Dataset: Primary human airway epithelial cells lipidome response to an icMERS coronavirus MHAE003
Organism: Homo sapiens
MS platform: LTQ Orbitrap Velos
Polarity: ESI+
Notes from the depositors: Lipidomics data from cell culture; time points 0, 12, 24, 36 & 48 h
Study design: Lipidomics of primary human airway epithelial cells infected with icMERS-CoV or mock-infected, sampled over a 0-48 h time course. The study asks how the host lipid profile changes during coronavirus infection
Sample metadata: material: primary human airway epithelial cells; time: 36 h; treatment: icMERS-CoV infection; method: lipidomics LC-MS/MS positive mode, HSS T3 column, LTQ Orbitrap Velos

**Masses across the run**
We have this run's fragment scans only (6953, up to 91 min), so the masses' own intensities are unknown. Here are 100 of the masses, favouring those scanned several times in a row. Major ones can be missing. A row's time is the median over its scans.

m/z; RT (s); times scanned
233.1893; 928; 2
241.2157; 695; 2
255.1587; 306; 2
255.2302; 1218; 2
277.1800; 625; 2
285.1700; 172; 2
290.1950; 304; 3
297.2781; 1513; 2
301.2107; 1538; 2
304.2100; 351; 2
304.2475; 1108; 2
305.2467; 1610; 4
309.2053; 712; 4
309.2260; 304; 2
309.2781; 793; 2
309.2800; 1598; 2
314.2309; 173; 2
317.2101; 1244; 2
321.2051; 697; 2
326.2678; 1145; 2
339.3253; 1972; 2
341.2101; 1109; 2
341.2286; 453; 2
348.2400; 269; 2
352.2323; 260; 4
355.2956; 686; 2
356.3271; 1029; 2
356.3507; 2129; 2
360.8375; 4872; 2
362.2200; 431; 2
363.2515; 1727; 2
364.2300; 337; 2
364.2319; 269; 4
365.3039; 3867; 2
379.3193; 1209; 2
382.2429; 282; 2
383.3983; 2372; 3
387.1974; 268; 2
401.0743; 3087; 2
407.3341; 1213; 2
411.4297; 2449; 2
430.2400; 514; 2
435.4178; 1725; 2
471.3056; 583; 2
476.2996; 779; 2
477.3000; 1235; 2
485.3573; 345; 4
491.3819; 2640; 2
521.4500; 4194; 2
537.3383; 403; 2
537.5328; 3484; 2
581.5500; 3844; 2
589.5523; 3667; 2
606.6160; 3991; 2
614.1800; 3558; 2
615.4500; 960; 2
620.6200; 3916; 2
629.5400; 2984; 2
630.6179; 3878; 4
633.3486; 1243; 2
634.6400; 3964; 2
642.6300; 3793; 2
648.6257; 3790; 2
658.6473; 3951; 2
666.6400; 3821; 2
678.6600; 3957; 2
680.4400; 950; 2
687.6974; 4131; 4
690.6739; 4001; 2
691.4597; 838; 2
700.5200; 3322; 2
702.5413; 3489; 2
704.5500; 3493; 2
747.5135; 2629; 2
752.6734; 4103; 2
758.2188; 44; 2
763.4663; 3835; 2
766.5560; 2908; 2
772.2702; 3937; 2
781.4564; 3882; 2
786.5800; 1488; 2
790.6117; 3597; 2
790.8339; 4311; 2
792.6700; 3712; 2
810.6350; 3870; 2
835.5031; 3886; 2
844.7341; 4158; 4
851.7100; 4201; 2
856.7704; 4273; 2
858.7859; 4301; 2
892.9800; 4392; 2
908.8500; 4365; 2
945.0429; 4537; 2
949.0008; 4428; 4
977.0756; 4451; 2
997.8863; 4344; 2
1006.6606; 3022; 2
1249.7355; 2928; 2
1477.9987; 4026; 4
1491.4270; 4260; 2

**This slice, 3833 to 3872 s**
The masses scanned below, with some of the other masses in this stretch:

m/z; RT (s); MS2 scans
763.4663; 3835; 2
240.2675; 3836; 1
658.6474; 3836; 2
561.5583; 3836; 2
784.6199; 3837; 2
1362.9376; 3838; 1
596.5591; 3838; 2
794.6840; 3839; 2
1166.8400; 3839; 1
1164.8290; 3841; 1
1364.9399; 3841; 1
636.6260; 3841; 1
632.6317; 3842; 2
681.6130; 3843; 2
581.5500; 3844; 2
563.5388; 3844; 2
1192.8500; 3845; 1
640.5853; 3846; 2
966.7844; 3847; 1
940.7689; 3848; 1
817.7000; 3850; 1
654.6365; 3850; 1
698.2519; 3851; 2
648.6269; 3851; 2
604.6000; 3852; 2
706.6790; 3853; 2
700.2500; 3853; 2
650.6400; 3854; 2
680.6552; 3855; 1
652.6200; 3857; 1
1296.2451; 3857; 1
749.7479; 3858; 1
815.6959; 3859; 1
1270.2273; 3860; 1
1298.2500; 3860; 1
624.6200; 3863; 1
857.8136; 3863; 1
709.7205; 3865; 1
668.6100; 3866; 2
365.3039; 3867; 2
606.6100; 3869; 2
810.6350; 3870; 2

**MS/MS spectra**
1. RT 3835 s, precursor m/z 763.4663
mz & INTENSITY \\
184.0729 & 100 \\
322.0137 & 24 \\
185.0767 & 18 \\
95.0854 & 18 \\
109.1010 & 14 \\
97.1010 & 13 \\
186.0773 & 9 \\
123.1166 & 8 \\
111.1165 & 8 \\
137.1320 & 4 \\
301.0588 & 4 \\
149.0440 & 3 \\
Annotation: Low-mass fragments fit 123.1166 C9H15+, 111.1165 C8H15+, 109.1010 C8H13+, 97.1010 C7H13+, 95.0854 C7H11+.

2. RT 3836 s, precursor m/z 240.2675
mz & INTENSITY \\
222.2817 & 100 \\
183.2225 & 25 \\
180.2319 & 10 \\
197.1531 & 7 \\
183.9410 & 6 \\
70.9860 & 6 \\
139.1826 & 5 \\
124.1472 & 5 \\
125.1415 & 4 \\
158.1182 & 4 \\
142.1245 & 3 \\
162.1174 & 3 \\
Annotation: Composition C16H34N+; not identified further. A better scan would help confirm this. Some main peaks are unassigned, so the spectrum may be mixed.

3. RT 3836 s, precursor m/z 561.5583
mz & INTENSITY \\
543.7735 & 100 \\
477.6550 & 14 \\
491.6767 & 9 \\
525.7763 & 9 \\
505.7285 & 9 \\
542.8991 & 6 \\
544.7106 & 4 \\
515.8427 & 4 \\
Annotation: Likely inorganic or metal-containing ion. Estimated probability 0.65.

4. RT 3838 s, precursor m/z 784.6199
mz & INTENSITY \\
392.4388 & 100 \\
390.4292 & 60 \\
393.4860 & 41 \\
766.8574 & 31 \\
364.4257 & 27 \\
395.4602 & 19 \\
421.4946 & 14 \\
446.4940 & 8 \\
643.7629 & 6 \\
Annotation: Best ion formula, uncertain: C45H87NO7P+. A better scan would help confirm this. Some main peaks are unassigned, so the spectrum may be mixed.

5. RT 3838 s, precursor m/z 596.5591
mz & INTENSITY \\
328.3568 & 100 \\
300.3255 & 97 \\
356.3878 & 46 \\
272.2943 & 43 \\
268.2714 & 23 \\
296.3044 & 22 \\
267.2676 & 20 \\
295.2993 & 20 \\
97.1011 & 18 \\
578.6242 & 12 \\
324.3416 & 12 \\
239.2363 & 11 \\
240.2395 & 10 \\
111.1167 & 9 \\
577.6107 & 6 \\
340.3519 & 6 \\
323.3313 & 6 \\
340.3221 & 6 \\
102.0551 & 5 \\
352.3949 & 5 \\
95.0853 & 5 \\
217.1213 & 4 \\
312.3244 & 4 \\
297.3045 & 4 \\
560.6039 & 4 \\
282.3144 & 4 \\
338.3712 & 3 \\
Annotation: Best ion formula, uncertain: C37H74NO4+. Estimated probability 0.83.
Assigned peaks:
95.0853 C7H11+
97.1011 C7H13+
102.0551 C4H8NO2+
111.1167 C8H15+
239.2363 C16H31O+
267.2676 C18H35O+
272.2943 C17H38NO+
295.2993 C20H39O+
300.3255 C19H42NO+
312.3244 C20H42NO+
323.3313 C22H43O+
328.3568 C21H46NO+
356.3878 C23H50NO+

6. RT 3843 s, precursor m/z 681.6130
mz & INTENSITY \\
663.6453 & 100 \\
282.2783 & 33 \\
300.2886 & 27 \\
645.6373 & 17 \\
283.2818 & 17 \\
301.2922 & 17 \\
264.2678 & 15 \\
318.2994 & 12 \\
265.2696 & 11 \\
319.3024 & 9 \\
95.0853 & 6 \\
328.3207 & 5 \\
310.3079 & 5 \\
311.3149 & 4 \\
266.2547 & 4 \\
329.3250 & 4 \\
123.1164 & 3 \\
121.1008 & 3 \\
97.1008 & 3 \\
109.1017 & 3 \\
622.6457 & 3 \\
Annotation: Best ion formula, uncertain: C41H81N2O5+. This ion alone may not settle the call. Some main peaks are unassigned, so the spectrum may be mixed.

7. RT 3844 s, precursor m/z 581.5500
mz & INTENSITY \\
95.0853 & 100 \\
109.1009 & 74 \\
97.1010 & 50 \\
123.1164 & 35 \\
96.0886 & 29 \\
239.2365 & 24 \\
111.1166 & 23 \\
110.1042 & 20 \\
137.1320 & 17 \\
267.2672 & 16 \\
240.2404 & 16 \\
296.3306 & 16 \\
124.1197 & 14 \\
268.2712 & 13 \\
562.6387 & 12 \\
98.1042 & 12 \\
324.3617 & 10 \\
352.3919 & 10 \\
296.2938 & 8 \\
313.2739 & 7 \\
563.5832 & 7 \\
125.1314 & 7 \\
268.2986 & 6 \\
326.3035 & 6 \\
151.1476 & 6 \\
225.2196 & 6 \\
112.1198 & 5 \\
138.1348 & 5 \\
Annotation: Best ion formula, uncertain: C37H73O4+. A better scan would help confirm this. Estimated probability 0.75.
Assigned peaks:
95.0853 C7H11+
97.1010 C7H13+
109.1009 C8H13+
111.1166 C8H15+
123.1164 C9H15+
125.1314 C9H17+
137.1320 C10H17+
151.1476 C11H19+
239.2365 C16H31O+
267.2672 C18H35O+
313.2739 C19H37O3+

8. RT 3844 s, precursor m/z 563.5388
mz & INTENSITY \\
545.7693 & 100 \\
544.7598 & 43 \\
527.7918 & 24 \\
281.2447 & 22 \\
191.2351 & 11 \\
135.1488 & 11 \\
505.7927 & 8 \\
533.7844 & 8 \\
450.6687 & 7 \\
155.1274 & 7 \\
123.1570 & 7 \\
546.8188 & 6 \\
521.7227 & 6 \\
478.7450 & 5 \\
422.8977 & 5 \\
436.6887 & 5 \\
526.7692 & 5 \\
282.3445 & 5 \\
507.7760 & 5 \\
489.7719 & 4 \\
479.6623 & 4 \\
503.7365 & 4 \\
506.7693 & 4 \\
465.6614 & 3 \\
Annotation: Likely inorganic or metal-containing ion. Estimated probability 0.65.

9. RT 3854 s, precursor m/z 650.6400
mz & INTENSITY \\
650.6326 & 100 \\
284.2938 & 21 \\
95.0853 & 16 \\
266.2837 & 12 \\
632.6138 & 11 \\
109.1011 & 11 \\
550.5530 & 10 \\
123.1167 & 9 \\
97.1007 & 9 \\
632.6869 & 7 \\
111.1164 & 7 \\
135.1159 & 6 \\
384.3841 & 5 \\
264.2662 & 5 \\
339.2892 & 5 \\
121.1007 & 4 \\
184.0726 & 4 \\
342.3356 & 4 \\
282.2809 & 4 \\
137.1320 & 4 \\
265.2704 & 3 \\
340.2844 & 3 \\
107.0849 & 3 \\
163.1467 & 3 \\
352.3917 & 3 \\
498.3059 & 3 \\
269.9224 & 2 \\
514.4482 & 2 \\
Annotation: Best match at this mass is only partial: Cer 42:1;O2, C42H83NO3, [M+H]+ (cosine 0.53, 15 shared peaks). Tentative formulas, best first: C42H84NO3+, score 0.44. Low-mass fragments fit 137.1320 C10H17+, 135.1159 C10H15+, 123.1167 C9H15+, 121.1007 C9H13+, 111.1164 C8H15+, 109.1011 C8H13+, 107.0849 C8H11+, 97.1007 C7H13+, 95.0853 C7H11+.

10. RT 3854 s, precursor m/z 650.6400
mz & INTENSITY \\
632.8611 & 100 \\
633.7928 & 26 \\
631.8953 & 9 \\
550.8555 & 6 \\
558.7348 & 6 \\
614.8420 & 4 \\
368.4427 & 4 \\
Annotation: Likely inorganic or metal-containing ion. Estimated probability 0.65.

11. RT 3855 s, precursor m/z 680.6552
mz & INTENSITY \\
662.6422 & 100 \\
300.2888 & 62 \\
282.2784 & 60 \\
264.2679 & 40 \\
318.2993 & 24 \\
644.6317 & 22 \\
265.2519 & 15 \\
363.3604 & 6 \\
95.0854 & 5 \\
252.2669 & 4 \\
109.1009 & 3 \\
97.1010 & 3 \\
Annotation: A weak lead: Cer 43:1;O3, C43H85NO4, [M+H]+. Estimated probability 0.53.
Assigned peaks:
95.0854 C7H11+
252.2669 C17H34N+
264.2679 C18H34N+
265.2519 C18H33O+
282.2784 C18H36NO+
300.2888 C18H38NO2+
318.2993 C18H40NO3+
363.3604 C25H47O+
644.6317 C43H82NO2+ (2 H2O lost)
662.6422 C43H84NO3+ (H2O lost)

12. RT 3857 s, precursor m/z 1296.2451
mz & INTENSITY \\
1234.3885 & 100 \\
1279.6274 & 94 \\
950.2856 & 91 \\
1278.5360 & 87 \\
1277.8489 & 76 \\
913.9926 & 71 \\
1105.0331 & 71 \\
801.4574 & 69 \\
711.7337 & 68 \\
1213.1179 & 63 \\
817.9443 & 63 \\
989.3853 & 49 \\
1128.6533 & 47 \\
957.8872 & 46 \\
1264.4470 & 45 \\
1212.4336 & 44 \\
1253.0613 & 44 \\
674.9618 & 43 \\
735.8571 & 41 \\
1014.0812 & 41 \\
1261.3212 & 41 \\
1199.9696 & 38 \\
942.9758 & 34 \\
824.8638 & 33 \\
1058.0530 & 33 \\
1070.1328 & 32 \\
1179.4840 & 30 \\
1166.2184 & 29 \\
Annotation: Best ion formula, uncertain: C84H163N2O6+. This ion alone may not settle the call. Some main peaks are unassigned, so the spectrum may be mixed.

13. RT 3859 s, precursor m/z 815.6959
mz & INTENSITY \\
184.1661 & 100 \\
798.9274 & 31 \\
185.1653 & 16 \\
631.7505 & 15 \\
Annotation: Best ion formula, uncertain: C47H96N2O6P+. Some main peaks are unassigned, so the spectrum may be mixed.

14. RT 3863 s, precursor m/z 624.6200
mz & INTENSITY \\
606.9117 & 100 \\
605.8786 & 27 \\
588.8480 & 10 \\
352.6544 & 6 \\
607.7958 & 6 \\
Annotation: Likely inorganic or metal-containing ion. Estimated probability 0.65.

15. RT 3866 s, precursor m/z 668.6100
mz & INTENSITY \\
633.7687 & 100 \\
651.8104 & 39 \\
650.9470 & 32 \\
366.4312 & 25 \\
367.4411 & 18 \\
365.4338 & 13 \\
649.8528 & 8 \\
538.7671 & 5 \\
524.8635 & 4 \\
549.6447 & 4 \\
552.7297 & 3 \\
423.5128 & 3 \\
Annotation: Likely inorganic or metal-containing ion. Estimated probability 0.65.

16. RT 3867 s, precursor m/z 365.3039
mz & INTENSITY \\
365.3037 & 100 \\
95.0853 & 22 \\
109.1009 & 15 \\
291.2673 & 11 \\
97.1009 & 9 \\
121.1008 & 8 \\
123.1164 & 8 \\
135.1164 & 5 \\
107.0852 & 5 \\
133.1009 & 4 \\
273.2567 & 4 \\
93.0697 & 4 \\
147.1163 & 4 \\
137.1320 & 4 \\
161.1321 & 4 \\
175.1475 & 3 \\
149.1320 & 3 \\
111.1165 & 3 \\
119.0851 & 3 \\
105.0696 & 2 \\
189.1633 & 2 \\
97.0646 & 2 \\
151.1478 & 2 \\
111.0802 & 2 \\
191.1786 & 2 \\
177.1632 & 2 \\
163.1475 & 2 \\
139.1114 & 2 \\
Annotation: A weak lead: MG 20:2, C23H42O4, [M+H-H2O]+. Estimated probability 0.50.
Assigned peaks:
93.0697 C7H9+
95.0853 C7H11+
97.0646 C6H9O+
97.1009 C7H13+
105.0696 C8H9+
107.0852 C8H11+
109.1009 C8H13+
111.0802 C7H11O+
111.1165 C8H15+
119.0851 C9H11+
121.1008 C9H13+
123.1164 C9H15+
133.1009 C10H13+
135.1164 C10H15+
137.1320 C10H17+
139.1114 C9H15O+
147.1163 C11H15+
149.1320 C11H17+
151.1478 C11H19+
161.1321 C12H17+
163.1475 C12H19+
175.1475 C13H19+
177.1632 C13H21+
189.1633 C14H21+
191.1786 C14H23+
273.2567 C20H33+ (C3H8O3 lost)
291.2673 C20H35O+ (C3H6O2 lost)
365.3037 C23H41O3+ precursor

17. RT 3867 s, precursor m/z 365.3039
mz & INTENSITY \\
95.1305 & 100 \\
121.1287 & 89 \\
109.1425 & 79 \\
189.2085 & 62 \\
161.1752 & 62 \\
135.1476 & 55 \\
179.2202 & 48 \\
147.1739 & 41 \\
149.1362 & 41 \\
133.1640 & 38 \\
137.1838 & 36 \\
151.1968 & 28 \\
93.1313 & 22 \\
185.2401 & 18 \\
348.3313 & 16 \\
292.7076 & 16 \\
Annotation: Composition C23H41O3+; not identified further. A better scan would help confirm this. Some main peaks are unassigned, so the spectrum may be mixed.

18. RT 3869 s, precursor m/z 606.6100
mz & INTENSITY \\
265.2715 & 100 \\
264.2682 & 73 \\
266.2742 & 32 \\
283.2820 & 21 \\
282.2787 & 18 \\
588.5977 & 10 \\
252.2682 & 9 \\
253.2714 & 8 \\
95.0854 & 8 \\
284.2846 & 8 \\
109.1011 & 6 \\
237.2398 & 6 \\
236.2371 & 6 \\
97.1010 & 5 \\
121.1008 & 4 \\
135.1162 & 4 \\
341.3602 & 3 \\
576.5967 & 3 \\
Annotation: Low-mass fragments fit 109.1011 C8H13+, 95.0854 C7H11+.

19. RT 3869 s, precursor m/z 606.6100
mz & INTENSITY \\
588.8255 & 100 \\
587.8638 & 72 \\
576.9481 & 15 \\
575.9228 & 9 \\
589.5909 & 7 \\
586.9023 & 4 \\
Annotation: Likely inorganic or metal-containing ion. Estimated probability 0.65.

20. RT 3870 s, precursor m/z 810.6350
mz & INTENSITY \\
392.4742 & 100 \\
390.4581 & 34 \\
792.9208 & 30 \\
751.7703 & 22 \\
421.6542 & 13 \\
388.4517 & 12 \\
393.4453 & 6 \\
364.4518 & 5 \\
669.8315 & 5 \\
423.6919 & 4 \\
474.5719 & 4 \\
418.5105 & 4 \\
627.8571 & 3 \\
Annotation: Composition C47H89NO7P+; not identified further. A better scan would help confirm this. Some main peaks are unassigned, so the spectrum may be mixed.

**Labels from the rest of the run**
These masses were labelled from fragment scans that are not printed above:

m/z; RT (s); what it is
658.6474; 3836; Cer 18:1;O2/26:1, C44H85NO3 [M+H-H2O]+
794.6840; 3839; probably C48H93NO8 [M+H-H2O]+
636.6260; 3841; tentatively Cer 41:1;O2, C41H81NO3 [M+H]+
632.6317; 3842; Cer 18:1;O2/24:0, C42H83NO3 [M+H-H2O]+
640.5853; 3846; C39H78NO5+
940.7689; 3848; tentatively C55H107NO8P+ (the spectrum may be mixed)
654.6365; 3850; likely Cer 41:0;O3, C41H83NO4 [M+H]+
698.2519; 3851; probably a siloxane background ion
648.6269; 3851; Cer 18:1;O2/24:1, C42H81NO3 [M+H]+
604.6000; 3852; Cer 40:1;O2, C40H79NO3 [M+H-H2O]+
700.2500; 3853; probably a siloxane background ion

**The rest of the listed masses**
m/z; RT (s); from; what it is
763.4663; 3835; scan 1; unknown
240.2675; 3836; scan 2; probably C16H34N+ (the spectrum may be mixed)
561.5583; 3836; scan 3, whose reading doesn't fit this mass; unknown
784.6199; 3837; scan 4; tentatively C45H87NO7P+ (the spectrum may be mixed)
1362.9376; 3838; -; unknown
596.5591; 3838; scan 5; tentatively C37H74NO4+
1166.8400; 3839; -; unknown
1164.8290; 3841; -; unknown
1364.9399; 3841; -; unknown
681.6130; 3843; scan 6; tentatively C41H81N2O5+ (the spectrum may be mixed)
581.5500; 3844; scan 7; tentatively C37H73O4+
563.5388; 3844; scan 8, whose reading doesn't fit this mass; unknown
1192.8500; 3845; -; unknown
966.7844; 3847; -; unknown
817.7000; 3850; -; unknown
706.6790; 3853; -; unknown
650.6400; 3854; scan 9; unknown
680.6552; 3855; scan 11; tentatively Cer 43:1;O3, C43H85NO4 [M+H]+
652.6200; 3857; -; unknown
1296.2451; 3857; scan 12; tentatively C84H163N2O6+ (the spectrum may be mixed)
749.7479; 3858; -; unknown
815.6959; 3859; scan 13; tentatively C47H96N2O6P+ (the spectrum may be mixed)
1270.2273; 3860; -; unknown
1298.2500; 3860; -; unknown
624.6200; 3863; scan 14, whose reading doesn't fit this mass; unknown
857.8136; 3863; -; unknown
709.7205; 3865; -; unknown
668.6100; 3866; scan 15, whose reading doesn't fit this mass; unknown
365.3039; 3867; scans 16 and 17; tentatively MG 20:2, C23H42O4 [M+H-H2O]+
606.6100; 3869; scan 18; unknown
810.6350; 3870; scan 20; probably C47H89NO7P+ (the spectrum may be mixed)